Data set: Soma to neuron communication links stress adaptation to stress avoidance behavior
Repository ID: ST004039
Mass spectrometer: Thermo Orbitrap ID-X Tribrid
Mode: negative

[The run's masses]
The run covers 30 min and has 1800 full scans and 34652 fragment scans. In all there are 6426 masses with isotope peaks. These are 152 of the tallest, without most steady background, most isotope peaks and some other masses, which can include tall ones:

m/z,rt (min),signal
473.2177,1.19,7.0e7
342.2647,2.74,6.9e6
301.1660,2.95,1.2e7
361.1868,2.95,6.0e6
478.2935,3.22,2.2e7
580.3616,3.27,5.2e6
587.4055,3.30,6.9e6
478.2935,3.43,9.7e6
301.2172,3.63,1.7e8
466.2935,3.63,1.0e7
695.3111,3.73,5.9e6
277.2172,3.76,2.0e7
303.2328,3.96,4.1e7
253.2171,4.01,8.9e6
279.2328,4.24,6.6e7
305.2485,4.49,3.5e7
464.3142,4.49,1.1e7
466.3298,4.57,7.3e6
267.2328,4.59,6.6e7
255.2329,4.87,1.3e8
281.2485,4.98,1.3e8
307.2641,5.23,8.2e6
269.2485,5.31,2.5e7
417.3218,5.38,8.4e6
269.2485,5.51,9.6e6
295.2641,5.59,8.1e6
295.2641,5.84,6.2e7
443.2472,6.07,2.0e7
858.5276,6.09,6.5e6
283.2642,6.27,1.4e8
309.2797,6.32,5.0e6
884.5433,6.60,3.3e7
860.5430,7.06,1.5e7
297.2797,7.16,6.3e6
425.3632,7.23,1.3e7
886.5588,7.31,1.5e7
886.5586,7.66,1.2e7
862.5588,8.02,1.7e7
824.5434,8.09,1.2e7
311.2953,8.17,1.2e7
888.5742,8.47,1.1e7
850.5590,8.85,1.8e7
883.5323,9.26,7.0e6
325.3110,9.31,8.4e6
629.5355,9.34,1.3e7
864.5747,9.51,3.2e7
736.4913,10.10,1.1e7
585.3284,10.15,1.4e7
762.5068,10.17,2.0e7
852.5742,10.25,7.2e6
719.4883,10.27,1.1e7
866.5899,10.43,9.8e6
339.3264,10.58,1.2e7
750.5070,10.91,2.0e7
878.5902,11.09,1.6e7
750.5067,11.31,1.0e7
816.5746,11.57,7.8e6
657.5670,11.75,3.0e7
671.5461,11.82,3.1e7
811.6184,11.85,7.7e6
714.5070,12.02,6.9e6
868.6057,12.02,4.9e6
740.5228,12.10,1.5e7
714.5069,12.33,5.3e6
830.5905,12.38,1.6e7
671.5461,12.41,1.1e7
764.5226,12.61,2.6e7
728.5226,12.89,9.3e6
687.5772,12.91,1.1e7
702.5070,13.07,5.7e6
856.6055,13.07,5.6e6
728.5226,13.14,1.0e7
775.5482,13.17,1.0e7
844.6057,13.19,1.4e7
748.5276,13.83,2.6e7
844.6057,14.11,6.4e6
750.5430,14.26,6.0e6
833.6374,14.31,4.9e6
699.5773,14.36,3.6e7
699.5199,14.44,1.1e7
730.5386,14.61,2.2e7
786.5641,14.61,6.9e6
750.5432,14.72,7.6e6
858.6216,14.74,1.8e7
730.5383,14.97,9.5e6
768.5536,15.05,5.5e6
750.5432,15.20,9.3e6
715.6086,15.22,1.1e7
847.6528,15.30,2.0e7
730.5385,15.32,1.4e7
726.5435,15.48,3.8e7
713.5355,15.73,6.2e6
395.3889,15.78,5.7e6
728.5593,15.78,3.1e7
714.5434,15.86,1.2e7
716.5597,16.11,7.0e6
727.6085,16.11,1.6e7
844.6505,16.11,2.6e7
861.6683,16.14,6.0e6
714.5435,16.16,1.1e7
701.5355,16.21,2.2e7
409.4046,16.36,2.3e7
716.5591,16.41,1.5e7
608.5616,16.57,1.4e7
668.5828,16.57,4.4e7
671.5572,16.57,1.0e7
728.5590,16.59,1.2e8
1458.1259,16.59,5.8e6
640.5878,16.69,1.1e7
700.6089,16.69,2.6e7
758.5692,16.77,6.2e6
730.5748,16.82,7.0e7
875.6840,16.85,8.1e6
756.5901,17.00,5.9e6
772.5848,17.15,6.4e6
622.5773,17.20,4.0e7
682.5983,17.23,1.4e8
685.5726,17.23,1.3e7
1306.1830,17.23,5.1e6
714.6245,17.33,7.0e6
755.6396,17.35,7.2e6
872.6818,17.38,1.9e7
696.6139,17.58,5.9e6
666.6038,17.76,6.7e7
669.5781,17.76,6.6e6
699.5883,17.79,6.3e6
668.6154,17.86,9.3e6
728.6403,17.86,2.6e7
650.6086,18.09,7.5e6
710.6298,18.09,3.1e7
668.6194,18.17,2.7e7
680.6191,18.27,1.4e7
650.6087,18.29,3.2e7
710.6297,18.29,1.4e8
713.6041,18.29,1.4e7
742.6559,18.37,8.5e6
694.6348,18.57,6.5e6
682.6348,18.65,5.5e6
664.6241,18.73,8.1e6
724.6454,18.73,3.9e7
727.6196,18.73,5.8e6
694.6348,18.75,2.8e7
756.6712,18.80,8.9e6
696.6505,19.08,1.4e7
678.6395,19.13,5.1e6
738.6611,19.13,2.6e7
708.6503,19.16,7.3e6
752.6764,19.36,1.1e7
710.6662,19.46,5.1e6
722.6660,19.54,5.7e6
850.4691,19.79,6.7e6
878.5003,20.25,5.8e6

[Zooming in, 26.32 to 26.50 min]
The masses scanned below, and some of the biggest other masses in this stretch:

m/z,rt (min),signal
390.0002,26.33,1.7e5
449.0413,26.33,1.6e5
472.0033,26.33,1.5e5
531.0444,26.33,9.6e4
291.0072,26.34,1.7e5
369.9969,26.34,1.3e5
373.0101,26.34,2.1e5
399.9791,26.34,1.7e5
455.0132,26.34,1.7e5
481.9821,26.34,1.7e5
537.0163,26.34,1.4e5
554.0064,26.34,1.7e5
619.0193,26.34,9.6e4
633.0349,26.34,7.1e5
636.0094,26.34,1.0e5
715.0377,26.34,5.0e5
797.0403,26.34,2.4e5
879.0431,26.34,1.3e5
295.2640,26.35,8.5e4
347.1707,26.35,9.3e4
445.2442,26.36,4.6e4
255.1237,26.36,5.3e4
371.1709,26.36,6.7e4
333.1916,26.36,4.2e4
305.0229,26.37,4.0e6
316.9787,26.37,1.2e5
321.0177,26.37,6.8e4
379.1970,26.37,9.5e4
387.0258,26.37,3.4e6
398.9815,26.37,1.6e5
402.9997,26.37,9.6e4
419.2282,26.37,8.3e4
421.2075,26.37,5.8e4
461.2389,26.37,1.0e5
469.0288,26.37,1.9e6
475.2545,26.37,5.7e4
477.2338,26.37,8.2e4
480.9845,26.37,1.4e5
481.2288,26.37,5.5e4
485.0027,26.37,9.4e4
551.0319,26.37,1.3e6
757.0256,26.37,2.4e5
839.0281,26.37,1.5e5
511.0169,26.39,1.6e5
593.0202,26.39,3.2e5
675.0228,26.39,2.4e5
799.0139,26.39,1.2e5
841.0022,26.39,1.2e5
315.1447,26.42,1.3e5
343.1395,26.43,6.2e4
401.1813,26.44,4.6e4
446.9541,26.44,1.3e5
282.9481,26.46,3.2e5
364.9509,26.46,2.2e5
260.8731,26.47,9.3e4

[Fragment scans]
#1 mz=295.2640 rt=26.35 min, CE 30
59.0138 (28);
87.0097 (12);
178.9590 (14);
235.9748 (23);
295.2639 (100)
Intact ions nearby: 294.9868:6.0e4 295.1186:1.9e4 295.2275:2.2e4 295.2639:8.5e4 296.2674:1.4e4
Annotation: Ion formula probably C19H35O2-. This scan alone may not settle the call. The spectrum may be mixed.

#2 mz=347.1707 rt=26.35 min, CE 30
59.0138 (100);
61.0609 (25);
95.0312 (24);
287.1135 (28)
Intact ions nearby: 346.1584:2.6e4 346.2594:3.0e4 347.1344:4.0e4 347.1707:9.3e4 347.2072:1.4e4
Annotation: Ion formula probably C16H27O8-.
Peaks: 287.1135: C13H19O7- (loss of C3H8O); 59.0138: C2H3O2-

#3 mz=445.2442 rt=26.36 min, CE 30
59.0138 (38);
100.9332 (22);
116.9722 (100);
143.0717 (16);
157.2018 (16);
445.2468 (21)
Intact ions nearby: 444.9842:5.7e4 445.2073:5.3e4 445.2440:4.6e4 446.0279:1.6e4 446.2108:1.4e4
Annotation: Unassigned. The spectrum may be mixed.

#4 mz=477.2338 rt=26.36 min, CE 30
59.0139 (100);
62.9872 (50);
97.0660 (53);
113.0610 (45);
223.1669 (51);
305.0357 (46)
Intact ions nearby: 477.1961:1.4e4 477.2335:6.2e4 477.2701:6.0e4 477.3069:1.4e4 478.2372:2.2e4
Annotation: Ion formula probably C22H37O11-. This scan alone may not settle the call. The spectrum may be mixed.
Peaks: 113.0610: C6H9O2-; 97.0660: C6H9O-; 59.0139: C2H3O2-

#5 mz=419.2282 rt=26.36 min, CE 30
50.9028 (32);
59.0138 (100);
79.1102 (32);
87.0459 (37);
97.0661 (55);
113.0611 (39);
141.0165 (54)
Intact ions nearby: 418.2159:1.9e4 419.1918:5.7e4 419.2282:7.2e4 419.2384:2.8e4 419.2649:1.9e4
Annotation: Ion formula probably C20H35O9-. The spectrum may be mixed.
Peaks: 113.0611: C6H9O2-; 97.0661: C6H9O-; 87.0459: C4H7O2-; 59.0138: C2H3O2-

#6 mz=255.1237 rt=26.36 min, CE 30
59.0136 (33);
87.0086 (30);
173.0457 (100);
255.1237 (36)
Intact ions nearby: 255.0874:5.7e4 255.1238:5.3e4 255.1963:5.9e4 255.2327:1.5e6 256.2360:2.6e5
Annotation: Ion formula probably C13H19O5-. The spectrum may be mixed.
Peaks: 255.1237: C13H19O5- precursor; 173.0457: C7H9O5- (loss of C6H10); 87.0086: C3H3O3-; 59.0136: C2H3O2-

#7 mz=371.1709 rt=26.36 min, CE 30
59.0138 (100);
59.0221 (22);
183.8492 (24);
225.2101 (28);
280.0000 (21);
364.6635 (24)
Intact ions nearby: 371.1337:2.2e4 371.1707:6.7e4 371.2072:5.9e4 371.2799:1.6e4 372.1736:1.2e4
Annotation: Ion formula probably C18H27O8-. This scan alone may not settle the call. The spectrum may be mixed.

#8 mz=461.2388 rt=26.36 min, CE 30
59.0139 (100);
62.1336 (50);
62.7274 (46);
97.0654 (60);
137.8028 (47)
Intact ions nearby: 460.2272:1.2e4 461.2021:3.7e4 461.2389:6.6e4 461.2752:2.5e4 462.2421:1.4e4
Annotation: Ion formula probably C22H37O10-. The spectrum may be mixed.
Peaks: 97.0654: C6H9O-; 59.0139: C2H3O2-

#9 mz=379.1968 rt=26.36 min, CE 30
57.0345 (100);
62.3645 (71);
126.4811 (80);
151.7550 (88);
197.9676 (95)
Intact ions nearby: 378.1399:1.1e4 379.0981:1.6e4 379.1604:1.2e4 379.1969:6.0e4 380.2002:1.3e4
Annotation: Ion formula probably C17H31O9-. This scan alone may not settle the call. Some main peaks are unassigned, so the spectrum may be mixed.

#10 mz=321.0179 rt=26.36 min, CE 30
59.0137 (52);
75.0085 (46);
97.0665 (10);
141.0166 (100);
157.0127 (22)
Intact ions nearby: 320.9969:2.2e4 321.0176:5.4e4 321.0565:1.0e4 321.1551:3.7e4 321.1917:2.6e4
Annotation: No confident match or formula. The spectrum may be mixed.

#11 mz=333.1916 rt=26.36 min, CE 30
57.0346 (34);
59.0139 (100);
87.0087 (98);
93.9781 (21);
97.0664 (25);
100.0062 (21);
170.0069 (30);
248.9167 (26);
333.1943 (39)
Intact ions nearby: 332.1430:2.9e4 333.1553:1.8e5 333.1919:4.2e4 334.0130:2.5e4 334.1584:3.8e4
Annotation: Ion formula probably C16H29O7-. This scan alone may not settle the call. The spectrum may be mixed.
Peaks: 333.1943: C16H29O7- precursor; 97.0664: C6H9O-; 87.0087: C3H3O3-; 59.0139: C2H3O2-; 57.0346: C3H5O-

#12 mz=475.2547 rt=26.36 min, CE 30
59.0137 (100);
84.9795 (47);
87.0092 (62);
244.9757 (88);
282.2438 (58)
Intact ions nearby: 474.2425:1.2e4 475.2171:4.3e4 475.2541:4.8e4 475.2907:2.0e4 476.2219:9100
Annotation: Ion formula probably C23H39O10-. This ion alone may not settle the call. The spectrum may be mixed.

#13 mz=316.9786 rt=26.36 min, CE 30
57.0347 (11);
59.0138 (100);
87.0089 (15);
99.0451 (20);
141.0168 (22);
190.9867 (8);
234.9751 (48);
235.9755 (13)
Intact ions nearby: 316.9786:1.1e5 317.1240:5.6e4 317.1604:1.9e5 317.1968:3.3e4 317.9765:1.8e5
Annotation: Likely salt cluster ion: C2H11O9Na6-. The spectrum may be mixed.

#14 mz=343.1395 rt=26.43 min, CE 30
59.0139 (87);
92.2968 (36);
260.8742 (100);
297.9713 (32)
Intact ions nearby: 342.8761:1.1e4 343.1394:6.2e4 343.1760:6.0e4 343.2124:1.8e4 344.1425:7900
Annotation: Ion formula probably C16H23O8-. This scan alone may not settle the call. Some main peaks are unassigned, so the spectrum may be mixed. The spectrum may be mixed.

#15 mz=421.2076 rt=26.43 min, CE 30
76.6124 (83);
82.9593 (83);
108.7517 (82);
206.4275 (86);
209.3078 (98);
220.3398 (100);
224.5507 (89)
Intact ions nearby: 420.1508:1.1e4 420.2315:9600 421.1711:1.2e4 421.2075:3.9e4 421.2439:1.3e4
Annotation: Ion formula probably C19H33O10-. This ion alone may not settle the call. Some main peaks are unassigned, so the spectrum may be mixed.

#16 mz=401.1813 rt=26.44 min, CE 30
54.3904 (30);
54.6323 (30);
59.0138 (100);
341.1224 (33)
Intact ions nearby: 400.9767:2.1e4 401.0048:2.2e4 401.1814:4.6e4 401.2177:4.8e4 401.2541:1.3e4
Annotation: Ion formula probably C19H29O9-. This scan alone may not settle the call. The spectrum may be mixed.
Peaks: 59.0138: C2H3O2-

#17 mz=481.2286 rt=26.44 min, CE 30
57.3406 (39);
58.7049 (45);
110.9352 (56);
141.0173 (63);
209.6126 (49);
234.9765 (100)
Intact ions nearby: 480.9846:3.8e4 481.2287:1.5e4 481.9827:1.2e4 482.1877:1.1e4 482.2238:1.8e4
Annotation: Ion formula probably C21H37O12-. This ion alone may not settle the call. Some main peaks are unassigned, so the spectrum may be mixed. The spectrum may be mixed.

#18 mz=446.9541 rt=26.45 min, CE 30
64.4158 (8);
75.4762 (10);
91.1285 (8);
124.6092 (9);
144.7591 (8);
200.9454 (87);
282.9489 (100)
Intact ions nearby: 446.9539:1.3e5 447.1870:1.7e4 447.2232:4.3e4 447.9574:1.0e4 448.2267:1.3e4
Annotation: Likely inorganic or metal-containing ion. This scan alone may not settle the call.

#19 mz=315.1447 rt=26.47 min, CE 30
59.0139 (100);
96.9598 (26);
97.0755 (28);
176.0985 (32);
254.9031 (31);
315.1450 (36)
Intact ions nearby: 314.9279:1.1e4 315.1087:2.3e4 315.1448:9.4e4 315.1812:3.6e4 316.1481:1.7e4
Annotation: Ion formula probably C15H23O7-. This scan alone may not settle the call.

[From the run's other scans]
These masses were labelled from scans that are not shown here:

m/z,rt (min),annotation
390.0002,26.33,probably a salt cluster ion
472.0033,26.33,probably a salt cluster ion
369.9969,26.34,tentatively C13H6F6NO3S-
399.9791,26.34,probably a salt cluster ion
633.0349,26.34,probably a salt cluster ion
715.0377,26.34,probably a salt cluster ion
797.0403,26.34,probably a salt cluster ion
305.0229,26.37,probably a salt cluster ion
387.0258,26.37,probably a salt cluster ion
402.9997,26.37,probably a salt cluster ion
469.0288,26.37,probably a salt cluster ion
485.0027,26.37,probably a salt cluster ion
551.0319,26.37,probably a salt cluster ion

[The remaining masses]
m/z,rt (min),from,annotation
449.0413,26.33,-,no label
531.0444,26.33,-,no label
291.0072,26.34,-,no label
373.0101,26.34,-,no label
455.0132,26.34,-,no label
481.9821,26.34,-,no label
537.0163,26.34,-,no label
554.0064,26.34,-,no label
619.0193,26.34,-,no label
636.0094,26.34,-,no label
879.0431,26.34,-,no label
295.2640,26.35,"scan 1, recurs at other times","tentatively C19H35O2- (the spectrum may be mixed) (perhaps background, or a peak's tail)"
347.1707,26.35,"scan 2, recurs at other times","tentatively C16H27O8- (perhaps background, or a peak's tail)"
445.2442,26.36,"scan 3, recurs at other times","no label (perhaps background, or a peak's tail)"
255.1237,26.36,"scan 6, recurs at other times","tentatively C13H19O5- (the spectrum may be mixed) (perhaps background, or a peak's tail)"
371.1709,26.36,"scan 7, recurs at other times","tentatively C18H27O8- (the spectrum may be mixed) (perhaps background, or a peak's tail)"
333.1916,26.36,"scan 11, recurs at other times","tentatively C16H29O7- (the spectrum may be mixed) (perhaps background, or a peak's tail)"
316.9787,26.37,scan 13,probably a salt cluster ion
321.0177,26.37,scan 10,no label
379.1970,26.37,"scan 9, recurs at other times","tentatively C17H31O9- (the spectrum may be mixed) (perhaps background, or a peak's tail)"
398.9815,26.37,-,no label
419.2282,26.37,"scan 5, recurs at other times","tentatively C20H35O9- (the spectrum may be mixed) (perhaps background, or a peak's tail)"
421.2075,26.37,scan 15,tentatively C19H33O10- (the spectrum may be mixed)
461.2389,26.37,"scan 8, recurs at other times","tentatively C22H37O10- (the spectrum may be mixed) (perhaps background, or a peak's tail)"
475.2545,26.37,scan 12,tentatively C23H39O10- (the spectrum may be mixed)
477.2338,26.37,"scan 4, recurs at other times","tentatively C22H37O11- (the spectrum may be mixed) (perhaps background, or a peak's tail)"
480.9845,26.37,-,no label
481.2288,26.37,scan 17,tentatively C21H37O12- (the spectrum may be mixed)
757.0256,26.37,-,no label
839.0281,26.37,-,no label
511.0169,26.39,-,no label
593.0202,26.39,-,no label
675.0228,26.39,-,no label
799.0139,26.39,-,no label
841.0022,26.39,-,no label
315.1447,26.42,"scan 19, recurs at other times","tentatively C15H23O7- (perhaps background, or a peak's tail)"
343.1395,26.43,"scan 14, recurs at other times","tentatively C16H23O8- (the spectrum may be mixed) (perhaps background, or a peak's tail)"
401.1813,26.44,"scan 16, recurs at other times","tentatively C19H29O9- (the spectrum may be mixed) (perhaps background, or a peak's tail)"
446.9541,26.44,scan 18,probably an inorganic or metal-containing ion
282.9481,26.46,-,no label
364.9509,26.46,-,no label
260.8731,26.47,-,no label